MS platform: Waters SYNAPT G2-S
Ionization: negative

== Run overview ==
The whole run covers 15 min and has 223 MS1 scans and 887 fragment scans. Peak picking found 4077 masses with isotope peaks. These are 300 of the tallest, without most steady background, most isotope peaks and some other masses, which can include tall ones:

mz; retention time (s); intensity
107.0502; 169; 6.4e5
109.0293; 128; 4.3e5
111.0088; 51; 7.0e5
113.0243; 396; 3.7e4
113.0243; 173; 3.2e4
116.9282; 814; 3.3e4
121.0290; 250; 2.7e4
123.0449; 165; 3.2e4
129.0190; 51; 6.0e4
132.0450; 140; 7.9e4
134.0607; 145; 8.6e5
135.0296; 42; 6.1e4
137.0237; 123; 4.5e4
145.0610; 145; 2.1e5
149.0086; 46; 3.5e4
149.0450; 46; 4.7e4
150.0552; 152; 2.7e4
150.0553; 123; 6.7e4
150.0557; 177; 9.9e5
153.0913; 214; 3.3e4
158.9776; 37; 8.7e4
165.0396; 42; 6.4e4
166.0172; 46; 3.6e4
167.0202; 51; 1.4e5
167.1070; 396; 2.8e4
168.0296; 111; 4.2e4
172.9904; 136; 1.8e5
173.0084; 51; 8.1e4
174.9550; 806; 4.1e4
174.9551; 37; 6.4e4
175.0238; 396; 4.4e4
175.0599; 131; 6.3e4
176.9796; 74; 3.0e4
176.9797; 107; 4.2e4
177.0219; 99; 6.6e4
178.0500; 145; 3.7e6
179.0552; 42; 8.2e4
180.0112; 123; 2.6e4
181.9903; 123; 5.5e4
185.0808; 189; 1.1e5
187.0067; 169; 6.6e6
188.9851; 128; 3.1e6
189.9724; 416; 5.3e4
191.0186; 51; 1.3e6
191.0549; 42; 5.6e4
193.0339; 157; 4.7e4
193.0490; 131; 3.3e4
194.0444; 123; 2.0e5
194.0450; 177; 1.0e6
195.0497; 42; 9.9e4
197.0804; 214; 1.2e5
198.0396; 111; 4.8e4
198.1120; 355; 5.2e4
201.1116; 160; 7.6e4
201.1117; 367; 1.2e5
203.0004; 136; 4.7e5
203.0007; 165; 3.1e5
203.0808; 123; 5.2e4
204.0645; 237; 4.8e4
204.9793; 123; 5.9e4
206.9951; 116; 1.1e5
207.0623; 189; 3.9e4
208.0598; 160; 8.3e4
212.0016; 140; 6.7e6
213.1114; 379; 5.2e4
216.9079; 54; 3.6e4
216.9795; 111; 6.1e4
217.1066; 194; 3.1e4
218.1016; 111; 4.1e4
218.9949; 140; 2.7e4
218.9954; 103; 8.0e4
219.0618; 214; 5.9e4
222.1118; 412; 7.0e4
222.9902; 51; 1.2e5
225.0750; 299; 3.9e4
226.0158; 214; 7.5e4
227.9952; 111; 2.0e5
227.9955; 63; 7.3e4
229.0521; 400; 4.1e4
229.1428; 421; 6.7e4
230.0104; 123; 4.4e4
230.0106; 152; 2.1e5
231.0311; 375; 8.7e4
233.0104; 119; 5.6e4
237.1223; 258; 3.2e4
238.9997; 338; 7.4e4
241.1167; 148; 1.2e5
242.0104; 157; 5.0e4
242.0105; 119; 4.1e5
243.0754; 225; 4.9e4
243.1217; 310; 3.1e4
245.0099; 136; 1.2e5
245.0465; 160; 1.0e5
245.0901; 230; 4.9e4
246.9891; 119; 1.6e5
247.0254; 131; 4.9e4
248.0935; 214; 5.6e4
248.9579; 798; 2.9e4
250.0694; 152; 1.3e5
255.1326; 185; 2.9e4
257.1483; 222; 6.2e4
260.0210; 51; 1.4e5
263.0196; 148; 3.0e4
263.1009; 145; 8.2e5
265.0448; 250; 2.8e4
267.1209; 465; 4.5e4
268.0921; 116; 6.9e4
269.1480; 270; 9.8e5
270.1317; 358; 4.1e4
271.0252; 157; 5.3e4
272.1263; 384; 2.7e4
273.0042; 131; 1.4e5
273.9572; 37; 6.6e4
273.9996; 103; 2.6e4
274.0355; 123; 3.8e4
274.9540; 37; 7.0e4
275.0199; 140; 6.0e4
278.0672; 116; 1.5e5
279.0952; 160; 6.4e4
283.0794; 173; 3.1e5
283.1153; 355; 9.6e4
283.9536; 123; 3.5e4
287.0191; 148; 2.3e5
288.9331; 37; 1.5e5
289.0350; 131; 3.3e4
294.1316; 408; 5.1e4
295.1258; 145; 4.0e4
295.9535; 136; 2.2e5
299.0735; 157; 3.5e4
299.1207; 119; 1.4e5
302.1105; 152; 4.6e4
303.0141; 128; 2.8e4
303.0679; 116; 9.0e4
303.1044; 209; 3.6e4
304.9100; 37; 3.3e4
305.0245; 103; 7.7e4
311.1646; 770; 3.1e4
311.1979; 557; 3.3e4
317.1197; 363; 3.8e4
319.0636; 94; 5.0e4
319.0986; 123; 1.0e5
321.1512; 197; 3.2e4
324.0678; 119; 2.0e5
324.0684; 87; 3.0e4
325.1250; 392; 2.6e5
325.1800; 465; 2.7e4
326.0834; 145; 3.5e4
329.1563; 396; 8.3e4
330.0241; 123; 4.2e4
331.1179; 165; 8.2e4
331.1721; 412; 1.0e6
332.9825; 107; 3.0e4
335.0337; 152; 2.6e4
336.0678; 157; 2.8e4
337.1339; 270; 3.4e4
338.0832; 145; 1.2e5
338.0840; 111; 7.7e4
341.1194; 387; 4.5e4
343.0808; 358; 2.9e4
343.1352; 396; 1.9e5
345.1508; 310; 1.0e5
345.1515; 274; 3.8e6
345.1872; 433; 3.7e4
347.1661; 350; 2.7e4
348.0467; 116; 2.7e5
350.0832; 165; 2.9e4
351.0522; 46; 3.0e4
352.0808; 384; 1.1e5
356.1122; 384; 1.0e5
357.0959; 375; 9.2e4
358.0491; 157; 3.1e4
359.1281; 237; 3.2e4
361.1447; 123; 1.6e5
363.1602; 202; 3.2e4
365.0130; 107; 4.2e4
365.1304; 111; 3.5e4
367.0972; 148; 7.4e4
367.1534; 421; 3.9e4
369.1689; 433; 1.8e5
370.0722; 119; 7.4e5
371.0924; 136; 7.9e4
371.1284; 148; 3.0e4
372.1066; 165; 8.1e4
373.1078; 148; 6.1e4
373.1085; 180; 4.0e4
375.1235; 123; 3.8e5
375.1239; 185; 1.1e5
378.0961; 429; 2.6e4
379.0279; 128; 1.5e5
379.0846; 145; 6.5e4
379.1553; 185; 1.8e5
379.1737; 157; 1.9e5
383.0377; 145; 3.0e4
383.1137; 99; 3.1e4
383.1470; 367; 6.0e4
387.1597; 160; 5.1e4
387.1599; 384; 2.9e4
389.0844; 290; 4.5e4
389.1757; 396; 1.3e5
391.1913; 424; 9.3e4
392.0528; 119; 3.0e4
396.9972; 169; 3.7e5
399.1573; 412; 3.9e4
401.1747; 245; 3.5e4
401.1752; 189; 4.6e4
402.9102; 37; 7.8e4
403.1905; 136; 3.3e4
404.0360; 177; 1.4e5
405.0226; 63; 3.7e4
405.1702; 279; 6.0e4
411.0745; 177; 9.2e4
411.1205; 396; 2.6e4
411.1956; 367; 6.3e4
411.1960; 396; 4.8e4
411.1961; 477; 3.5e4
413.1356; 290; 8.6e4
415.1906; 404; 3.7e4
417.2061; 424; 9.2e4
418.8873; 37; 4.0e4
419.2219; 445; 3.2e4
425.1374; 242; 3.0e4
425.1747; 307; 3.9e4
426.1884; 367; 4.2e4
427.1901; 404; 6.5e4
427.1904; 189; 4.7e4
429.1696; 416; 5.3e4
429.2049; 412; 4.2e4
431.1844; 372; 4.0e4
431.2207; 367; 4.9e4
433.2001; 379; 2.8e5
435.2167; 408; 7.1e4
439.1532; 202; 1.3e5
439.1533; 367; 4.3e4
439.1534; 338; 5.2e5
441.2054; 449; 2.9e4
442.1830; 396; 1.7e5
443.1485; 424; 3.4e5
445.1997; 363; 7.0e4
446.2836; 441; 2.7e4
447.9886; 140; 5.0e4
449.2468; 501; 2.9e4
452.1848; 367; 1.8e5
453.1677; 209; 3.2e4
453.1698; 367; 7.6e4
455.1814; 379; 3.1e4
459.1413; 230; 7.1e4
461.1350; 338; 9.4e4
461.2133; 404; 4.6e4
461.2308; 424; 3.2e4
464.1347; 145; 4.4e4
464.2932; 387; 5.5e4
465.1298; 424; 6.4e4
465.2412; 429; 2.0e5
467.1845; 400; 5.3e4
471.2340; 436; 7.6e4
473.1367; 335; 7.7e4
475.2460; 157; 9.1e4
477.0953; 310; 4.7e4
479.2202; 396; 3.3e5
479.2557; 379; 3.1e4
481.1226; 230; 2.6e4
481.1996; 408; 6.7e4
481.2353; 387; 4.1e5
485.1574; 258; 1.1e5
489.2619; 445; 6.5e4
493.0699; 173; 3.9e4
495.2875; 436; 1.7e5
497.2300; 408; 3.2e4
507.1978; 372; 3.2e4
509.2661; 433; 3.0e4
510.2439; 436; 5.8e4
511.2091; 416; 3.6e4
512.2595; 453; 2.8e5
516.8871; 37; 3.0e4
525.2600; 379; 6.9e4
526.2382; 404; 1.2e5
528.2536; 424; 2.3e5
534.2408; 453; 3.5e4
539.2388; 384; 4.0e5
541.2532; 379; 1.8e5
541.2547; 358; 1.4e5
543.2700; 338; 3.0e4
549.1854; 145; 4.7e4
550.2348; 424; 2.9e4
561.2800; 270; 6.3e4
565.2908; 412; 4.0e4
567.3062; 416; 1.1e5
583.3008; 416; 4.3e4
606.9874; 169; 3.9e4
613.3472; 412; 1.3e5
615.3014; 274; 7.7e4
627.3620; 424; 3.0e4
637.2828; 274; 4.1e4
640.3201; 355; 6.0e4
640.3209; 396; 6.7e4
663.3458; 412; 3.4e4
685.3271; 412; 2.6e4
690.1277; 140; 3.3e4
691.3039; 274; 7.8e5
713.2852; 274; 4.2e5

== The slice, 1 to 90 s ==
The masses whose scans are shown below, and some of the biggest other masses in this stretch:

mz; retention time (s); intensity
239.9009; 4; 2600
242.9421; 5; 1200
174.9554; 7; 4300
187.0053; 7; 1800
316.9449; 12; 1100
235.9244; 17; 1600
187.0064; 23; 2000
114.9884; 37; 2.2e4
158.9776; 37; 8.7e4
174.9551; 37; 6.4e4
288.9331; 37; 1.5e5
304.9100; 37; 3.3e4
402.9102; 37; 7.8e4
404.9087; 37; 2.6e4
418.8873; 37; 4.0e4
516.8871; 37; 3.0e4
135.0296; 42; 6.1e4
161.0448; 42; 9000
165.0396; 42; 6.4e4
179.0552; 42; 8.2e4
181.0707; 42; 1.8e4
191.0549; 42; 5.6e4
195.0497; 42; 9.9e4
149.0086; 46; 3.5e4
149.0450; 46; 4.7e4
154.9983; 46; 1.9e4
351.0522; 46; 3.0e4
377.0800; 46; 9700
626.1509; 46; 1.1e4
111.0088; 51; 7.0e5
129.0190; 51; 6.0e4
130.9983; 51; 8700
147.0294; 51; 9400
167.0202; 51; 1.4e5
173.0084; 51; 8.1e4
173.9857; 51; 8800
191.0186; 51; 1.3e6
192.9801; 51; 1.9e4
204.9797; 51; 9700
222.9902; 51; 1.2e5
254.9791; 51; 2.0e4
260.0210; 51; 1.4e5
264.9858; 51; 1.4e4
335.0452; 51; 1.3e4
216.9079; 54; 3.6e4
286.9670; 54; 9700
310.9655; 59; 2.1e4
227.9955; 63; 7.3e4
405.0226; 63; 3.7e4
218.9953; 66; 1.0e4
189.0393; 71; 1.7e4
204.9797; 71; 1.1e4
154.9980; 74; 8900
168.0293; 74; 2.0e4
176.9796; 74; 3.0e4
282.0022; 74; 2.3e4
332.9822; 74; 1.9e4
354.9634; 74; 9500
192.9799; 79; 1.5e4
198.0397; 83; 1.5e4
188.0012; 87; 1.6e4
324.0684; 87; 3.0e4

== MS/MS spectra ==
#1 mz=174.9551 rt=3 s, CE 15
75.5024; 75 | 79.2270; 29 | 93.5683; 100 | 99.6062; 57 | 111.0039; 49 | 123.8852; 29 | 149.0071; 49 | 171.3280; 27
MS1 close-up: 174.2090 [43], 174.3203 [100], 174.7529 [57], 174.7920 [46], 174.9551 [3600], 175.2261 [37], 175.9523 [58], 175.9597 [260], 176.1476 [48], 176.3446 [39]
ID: Reads as inorganic or metal-containing ion. A better scan would help confirm this. Confidence 0.78.

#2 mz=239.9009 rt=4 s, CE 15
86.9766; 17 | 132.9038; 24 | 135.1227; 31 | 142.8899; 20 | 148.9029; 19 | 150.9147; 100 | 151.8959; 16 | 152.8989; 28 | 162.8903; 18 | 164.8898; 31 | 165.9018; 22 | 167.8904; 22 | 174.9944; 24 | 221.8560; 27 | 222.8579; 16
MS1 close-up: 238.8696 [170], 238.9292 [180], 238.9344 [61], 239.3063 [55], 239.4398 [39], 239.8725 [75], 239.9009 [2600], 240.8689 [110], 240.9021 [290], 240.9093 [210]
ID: Reads as inorganic or metal-containing ion. A better scan would help confirm this. Confidence 0.78.

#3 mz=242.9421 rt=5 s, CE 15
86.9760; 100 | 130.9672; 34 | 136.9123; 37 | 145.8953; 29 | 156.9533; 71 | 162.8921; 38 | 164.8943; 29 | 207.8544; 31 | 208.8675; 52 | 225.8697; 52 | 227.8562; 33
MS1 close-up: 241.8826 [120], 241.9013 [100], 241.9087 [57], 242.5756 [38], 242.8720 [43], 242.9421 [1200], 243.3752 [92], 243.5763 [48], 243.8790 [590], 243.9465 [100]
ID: Reads as inorganic or metal-containing ion. A better scan would help confirm this. Confidence 0.78.

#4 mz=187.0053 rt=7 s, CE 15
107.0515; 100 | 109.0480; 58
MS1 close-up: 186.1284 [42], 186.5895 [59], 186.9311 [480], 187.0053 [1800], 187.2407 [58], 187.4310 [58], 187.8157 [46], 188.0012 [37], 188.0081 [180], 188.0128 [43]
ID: C7H7O4S-; most likely C7H8O4S as [M-H]-. No structure assigned. A better scan would help confirm this. Confidence 0.89.
Ranked candidates for C7H8O4S [M-H]-: p-Cresol sulfate, Cc1ccc(OS(=O)(=O)O)cc1 (0.11); o-cresol sulfate, Cc1ccccc1OS(=O)(=O)O (0.06); other (0.83)
Fragment ions: m/z 107.0515 C7H7O- (loss of SO3)

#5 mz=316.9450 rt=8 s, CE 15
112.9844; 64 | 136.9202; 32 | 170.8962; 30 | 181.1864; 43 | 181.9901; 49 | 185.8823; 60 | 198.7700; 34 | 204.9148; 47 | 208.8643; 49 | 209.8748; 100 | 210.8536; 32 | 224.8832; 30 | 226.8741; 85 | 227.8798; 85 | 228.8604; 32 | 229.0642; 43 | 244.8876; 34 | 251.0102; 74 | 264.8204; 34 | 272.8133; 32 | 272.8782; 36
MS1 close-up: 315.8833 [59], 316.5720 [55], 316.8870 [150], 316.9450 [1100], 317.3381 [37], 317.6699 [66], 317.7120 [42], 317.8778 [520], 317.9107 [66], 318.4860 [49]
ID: Reads as inorganic or metal-containing ion. A better scan would help confirm this. Confidence 0.76.

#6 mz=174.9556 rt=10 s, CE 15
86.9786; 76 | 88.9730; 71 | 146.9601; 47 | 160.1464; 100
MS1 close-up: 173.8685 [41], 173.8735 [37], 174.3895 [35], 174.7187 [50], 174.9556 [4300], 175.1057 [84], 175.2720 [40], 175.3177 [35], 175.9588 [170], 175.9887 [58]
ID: Reads as inorganic or metal-containing ion. A better scan would help confirm this. Confidence 0.78.

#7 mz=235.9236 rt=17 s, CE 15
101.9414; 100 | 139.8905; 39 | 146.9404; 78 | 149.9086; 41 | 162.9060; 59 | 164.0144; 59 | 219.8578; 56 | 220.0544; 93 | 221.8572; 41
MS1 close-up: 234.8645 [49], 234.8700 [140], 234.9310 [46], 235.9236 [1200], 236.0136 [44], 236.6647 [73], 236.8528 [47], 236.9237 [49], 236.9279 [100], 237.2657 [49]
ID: Reads as inorganic or metal-containing ion. A better scan would help confirm this. Confidence 0.78.

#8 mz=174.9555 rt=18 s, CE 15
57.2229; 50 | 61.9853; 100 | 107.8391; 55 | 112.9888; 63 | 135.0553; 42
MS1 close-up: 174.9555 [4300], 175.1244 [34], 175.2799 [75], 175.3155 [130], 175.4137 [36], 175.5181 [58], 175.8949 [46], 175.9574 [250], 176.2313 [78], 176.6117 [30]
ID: Reads as inorganic or metal-containing ion. A better scan would help confirm this. Confidence 0.77.

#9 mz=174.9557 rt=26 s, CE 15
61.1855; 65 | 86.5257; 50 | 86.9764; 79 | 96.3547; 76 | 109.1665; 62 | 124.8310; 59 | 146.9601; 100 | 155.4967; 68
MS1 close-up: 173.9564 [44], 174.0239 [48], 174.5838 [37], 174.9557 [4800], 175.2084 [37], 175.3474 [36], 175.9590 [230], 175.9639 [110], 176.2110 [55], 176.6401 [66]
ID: Reads as inorganic or metal-containing ion. A better scan would help confirm this. Confidence 0.78.

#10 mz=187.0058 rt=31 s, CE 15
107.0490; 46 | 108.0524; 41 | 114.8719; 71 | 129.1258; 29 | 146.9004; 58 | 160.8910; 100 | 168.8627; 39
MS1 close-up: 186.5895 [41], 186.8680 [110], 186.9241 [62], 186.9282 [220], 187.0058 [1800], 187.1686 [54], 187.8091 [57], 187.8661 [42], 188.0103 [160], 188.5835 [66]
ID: Ion formula probably C7H7O4S-. A better scan would help confirm this. Some main peaks are unassigned, so the spectrum may be mixed.

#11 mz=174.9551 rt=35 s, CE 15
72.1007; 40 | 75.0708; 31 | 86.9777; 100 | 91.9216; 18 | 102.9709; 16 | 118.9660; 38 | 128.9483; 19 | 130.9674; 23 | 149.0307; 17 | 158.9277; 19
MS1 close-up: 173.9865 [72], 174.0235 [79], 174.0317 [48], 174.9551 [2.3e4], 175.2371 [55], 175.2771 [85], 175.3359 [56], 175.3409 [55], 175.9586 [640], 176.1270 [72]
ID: Reads as inorganic or metal-containing ion. A better scan would help confirm this. Confidence 0.78.

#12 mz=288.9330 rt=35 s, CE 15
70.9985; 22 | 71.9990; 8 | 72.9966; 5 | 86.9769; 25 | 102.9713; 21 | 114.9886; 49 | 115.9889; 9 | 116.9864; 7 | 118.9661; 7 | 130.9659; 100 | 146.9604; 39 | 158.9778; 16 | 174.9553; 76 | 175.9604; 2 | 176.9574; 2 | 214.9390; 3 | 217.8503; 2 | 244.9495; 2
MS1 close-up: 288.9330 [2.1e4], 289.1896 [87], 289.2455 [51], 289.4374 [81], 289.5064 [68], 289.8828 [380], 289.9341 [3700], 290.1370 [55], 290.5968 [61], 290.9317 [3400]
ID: Reads as inorganic or metal-containing ion. Confidence 0.80.

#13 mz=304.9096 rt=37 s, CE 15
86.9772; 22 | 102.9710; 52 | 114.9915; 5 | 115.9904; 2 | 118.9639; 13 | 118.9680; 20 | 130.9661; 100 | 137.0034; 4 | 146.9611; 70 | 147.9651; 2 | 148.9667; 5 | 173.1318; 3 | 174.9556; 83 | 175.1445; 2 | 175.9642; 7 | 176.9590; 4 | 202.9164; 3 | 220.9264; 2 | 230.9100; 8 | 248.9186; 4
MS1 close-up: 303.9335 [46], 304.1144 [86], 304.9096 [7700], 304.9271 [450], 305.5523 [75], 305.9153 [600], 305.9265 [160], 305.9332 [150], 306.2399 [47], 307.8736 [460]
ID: Reads as inorganic or metal-containing ion. Confidence 0.80.

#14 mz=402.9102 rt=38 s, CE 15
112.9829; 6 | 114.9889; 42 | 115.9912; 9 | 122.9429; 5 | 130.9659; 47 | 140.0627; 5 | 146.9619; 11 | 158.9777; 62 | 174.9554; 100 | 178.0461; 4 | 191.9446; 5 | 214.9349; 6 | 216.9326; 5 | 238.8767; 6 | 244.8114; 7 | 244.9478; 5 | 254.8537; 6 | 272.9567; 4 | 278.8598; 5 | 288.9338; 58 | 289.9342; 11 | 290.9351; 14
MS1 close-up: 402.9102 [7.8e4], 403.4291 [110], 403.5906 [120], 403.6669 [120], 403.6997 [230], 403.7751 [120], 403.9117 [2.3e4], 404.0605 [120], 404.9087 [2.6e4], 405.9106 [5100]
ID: Reads as inorganic or metal-containing ion. Confidence 0.80.

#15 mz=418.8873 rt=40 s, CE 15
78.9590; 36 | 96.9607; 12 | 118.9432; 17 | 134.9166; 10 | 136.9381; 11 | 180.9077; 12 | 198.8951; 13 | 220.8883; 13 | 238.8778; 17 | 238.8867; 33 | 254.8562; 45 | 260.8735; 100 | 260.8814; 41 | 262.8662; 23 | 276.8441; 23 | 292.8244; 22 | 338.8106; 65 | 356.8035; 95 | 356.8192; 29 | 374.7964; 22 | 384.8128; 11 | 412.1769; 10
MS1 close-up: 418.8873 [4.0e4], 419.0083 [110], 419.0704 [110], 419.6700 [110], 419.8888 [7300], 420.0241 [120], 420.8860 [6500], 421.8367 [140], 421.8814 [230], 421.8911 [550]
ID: Reads as inorganic or metal-containing ion. Confidence 0.80.

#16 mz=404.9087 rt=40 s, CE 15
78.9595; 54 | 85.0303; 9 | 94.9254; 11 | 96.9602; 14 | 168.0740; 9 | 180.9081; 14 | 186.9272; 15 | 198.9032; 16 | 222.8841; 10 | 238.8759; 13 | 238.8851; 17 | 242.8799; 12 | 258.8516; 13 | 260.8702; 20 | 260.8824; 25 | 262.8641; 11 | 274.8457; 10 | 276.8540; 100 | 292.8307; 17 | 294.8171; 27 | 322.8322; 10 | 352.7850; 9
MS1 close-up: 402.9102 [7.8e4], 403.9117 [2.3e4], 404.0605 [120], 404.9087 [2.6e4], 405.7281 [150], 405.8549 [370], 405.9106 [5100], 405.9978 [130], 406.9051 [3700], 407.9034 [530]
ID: Mass differences fit C6H10O4 to 258.8516.

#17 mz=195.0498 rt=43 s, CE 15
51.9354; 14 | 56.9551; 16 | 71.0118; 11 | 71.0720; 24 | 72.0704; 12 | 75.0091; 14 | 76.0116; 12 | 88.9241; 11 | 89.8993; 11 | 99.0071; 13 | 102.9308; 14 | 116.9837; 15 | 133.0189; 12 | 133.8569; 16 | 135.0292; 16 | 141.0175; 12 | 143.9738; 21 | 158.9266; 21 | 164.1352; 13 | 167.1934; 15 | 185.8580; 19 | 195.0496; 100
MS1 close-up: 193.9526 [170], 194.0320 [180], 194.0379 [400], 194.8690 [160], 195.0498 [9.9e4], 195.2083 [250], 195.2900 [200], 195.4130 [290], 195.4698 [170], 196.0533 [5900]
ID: Composition C6H11O7-; not identified further. A better scan would help confirm this. Some main peaks are unassigned, so the spectrum may be mixed.

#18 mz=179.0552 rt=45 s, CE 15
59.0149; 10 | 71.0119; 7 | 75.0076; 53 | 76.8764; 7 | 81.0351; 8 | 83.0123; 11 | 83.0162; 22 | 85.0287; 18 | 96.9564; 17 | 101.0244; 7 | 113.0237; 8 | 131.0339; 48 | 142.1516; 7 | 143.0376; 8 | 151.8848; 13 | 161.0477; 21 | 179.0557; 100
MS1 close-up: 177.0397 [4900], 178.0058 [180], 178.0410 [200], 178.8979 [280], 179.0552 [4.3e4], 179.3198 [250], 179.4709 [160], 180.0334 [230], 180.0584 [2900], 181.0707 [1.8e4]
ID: C6H11O6-; most likely C6H12O6 as [M-H]-. No structure assigned. Confidence 0.87.
Ranked candidates for C6H12O6 [M-H]-: 2,3,4,5-tetrahydroxyhexanoic acid, CC(O)C(O)C(O)C(O)C(=O)O (0.21); 2,3,5-trihydroxy-3-(hydroxymethyl)pentanoic acid, O=C(O)C(O)C(O)(CO)CCO (0.04); 2-deoxy-gluconic acid, O=C(O)CC(O)C(O)C(O)CO (0.03); other (0.72)
Fragment ions: m/z 59.0149 C2H3O2-; m/z 75.0076 C2H3O3-; m/z 81.0351 C5H5O-; m/z 85.0287 C4H5O2- (loss of C2H6O4); m/z 101.0244 C4H5O3- (loss of C2H6O3); m/z 113.0237 C5H5O3-; m/z 131.0339 C5H7O4- (loss of CH4O2); m/z 179.0557 C6H11O6- (precursor)

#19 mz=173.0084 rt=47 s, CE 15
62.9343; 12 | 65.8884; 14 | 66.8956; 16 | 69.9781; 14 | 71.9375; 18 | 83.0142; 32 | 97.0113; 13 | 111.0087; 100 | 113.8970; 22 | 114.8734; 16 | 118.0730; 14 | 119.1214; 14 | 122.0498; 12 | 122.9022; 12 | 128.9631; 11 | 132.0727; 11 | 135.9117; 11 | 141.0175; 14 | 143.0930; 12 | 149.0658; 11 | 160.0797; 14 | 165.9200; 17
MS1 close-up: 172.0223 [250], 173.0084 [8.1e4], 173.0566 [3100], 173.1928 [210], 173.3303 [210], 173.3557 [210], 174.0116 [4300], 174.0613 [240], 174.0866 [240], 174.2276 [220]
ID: Ion formula probably C6H5O6-. Some main peaks are unassigned, so the spectrum may be mixed.

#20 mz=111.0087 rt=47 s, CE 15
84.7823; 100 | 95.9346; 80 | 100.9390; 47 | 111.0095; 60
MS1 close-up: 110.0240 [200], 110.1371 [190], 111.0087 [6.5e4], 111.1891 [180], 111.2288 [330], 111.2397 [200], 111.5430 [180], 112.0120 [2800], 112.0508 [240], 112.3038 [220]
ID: Ion formula probably C5H3O3-. A better scan would help confirm this. Some main peaks are unassigned, so the spectrum may be mixed.

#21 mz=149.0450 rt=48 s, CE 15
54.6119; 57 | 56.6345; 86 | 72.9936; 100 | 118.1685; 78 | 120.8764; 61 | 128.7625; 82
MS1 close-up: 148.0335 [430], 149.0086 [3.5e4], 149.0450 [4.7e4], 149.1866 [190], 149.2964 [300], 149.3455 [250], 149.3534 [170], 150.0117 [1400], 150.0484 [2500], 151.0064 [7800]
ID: Ion formula probably C5H9O5-. A better scan would help confirm this. Some main peaks are unassigned, so the spectrum may be mixed.

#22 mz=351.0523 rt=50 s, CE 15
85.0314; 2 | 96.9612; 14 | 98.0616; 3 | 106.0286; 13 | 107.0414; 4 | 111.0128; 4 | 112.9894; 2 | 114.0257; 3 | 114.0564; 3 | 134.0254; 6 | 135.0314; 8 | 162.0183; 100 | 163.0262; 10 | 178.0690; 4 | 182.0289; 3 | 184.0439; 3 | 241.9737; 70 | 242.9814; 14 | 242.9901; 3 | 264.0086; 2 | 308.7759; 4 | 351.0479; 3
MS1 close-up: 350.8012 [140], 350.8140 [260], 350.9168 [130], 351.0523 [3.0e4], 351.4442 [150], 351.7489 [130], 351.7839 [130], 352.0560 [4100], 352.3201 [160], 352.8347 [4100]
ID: Unassigned.

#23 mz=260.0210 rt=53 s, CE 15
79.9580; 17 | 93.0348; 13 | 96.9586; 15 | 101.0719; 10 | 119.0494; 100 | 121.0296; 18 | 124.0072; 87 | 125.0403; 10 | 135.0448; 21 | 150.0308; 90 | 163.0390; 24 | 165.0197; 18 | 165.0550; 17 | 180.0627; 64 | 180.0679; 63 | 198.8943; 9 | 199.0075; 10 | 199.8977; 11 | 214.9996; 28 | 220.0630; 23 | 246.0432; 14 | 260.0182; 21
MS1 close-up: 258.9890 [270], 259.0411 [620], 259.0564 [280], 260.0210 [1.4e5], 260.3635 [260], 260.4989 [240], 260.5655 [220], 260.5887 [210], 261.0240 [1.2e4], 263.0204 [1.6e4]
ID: [M-H]- of C9H11NO6S; best candidate, uncertain: tyrosine O-sulfate, NC(Cc1ccc(OS(=O)(=O)O)cc1)C(=O)O. A better scan would help confirm this. Confidence 0.70.
Ranked candidates for C9H11NO6S [M-H]-: tyrosine O-sulfate, NC(Cc1ccc(OS(=O)(=O)O)cc1)C(=O)O (0.70); other (0.30)
Fragment ions: m/z 93.0348 C6H5O-; m/z 119.0494 C8H7O-; m/z 121.0296 C7H5O2-; m/z 124.0072 C2H6NO3S-; m/z 135.0448 C8H7O2-; m/z 163.0390 C9H7O3- (loss of H3NO3S); m/z 165.0197 C8H5O4- (loss of CH5NO2S); m/z 165.0550 C9H9O3- (loss of HNO3S); m/z 180.0679 C9H10NO3- (loss of SO3); m/z 199.0075 C8H7O4S- (loss of CH3NO2)

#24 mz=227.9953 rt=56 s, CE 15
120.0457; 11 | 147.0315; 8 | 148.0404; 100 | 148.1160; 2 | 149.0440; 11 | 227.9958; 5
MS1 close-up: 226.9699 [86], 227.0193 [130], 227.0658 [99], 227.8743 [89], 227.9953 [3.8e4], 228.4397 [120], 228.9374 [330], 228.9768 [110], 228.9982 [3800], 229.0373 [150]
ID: C8H6NO5S-; most likely C8H7NO5S as [M-H]-. No structure assigned. Confidence 0.99.
Ranked candidates for C8H7NO5S [M-H]-: (2-oxo-1,3-dihydroindol-5-yl) hydrogen sulfate, O=C1Cc2cc(OS(=O)(=O)O)ccc2N1 (0.22); (5-hydroxy-1H-indol-6-yl) hydrogen sulfate, O=S(=O)(O)Oc1cc2[nH]ccc2cc1O (0.07); O=C1Cc2ccc(OS(=O)(=O)O)cc2N1 (in silico) (0.04); other (0.67)
Fragment ions: m/z 120.0457 C7H6NO-; m/z 148.0404 C8H6NO2- (loss of SO3); m/z 227.9958 C8H6NO5S- (precursor)

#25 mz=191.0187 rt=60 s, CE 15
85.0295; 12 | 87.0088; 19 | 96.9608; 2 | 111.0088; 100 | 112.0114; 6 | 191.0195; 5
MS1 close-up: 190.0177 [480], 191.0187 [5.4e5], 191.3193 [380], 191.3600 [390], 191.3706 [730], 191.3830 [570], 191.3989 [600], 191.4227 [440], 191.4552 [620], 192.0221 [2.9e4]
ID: [M-H]- of Citric acid (C6H8O7); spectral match. O=C(O)CC(O)(CC(=O)O)C(=O)O.
Fragment ions: m/z 85.0295 C4H5O2-; m/z 87.0088 C3H3O3-; m/z 111.0088 C5H3O3- (loss of CH4O4); m/z 191.0195 C6H7O7- (precursor)

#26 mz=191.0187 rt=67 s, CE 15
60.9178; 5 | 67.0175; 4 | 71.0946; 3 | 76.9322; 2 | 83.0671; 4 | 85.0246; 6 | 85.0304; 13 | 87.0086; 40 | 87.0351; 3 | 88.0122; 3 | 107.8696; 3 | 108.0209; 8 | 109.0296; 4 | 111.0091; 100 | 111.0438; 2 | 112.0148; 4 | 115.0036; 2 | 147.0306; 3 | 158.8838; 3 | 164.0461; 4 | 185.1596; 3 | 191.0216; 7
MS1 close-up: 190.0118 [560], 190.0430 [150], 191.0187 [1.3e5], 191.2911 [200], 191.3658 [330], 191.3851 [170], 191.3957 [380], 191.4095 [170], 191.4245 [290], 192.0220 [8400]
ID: Best structure, with high confidence: Citric acid, O=C(O)CC(O)(CC(=O)O)C(=O)O (C6H8O7, [M-H]-). Confidence 0.97.
Ranked candidates for C6H8O7 [M-H]-: Citric acid, O=C(O)CC(O)(CC(=O)O)C(=O)O (0.97); other (0.03)
Fragment ions: m/z 85.0304 C4H5O2-; m/z 87.0086 C3H3O3-; m/z 111.0091 C5H3O3- (loss of CH4O4); m/z 191.0216 C6H7O7- (precursor)

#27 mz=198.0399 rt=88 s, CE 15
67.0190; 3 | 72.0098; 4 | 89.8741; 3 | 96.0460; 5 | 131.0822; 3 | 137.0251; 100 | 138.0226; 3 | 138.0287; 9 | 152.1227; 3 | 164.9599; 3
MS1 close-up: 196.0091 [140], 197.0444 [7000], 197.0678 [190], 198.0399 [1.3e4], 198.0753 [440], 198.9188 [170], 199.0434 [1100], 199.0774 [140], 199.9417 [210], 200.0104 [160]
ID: C8H8NO5-; most likely C8H9NO5 as [M-H]-. No structure assigned. Confidence 0.87.
Fragment ions: m/z 72.0098 C2H2NO2-; m/z 96.0460 C5H6NO-; m/z 137.0251 C7H5O3- (loss of CH3NO2)

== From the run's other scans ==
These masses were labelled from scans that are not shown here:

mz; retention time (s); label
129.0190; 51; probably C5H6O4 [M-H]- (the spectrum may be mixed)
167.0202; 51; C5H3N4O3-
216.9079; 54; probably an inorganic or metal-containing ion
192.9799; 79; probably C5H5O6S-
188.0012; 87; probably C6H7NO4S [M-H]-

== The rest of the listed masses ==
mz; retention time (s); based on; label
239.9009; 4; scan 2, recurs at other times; probably an inorganic or metal-containing ion (perhaps background, or a peak's tail)
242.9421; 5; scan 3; probably an inorganic or metal-containing ion
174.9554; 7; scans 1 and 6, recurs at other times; probably an inorganic or metal-containing ion (perhaps background, or a peak's tail)
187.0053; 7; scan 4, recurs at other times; probably C7H8O4S [M-H]- (perhaps background, or a peak's tail)
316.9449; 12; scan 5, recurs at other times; probably an inorganic or metal-containing ion (perhaps background, or a peak's tail)
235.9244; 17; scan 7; probably an inorganic or metal-containing ion
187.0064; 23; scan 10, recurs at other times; tentatively C7H7O4S- (the spectrum may be mixed) (perhaps background, or a peak's tail)
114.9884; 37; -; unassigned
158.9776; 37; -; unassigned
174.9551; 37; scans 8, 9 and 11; probably an inorganic or metal-containing ion
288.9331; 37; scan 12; probably an inorganic or metal-containing ion
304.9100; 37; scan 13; probably an inorganic or metal-containing ion
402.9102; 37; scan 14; probably an inorganic or metal-containing ion
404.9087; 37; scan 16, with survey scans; probably an isotope peak of 402.9102
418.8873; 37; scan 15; probably an inorganic or metal-containing ion
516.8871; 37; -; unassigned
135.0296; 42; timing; probably an in-source fragment of the molecule that gives 195.0497 (C6H11O7-)
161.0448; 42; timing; probably [M-H-H2O]- of the molecule that gives 179.0552 (C6H12O6)
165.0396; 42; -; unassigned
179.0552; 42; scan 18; probably C6H12O6 [M-H]-
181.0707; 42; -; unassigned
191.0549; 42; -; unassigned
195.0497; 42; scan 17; probably C6H11O7- (the spectrum may be mixed)
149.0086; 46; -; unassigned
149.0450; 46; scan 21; tentatively C5H9O5- (the spectrum may be mixed)
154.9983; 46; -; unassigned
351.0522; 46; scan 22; unassigned
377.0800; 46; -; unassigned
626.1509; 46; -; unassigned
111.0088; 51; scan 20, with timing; C5H3O3-, probably an in-source fragment of the molecule that gives 191.0186 (putatively Citric acid)
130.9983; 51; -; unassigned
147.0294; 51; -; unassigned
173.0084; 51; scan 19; tentatively C6H5O6- (the spectrum may be mixed)
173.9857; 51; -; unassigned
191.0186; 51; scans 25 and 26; putatively Citric acid, C6H8O7 [M-H]-
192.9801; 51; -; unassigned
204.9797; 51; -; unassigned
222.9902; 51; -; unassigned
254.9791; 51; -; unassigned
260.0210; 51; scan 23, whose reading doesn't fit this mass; unassigned
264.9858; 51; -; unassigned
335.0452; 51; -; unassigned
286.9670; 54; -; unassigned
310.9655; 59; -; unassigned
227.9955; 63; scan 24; probably C8H7NO5S [M-H]-
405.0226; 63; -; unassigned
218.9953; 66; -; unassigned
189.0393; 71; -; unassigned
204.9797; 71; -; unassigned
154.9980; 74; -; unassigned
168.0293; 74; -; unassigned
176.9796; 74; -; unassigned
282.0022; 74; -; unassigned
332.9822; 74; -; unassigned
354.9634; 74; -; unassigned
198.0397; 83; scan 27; probably C8H9NO5 [M-H]-
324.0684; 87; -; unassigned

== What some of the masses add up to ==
- At 42 s, 2 masses probably come from one molecule, C6H12O6: 179.0552 [M-H]- and 161.0448 [M-H-H2O]-.
- At 51 s, 2 masses probably come from one molecule, putatively Citric acid (C6H8O7): 191.0186 [M-H]- and 111.0088 fragment.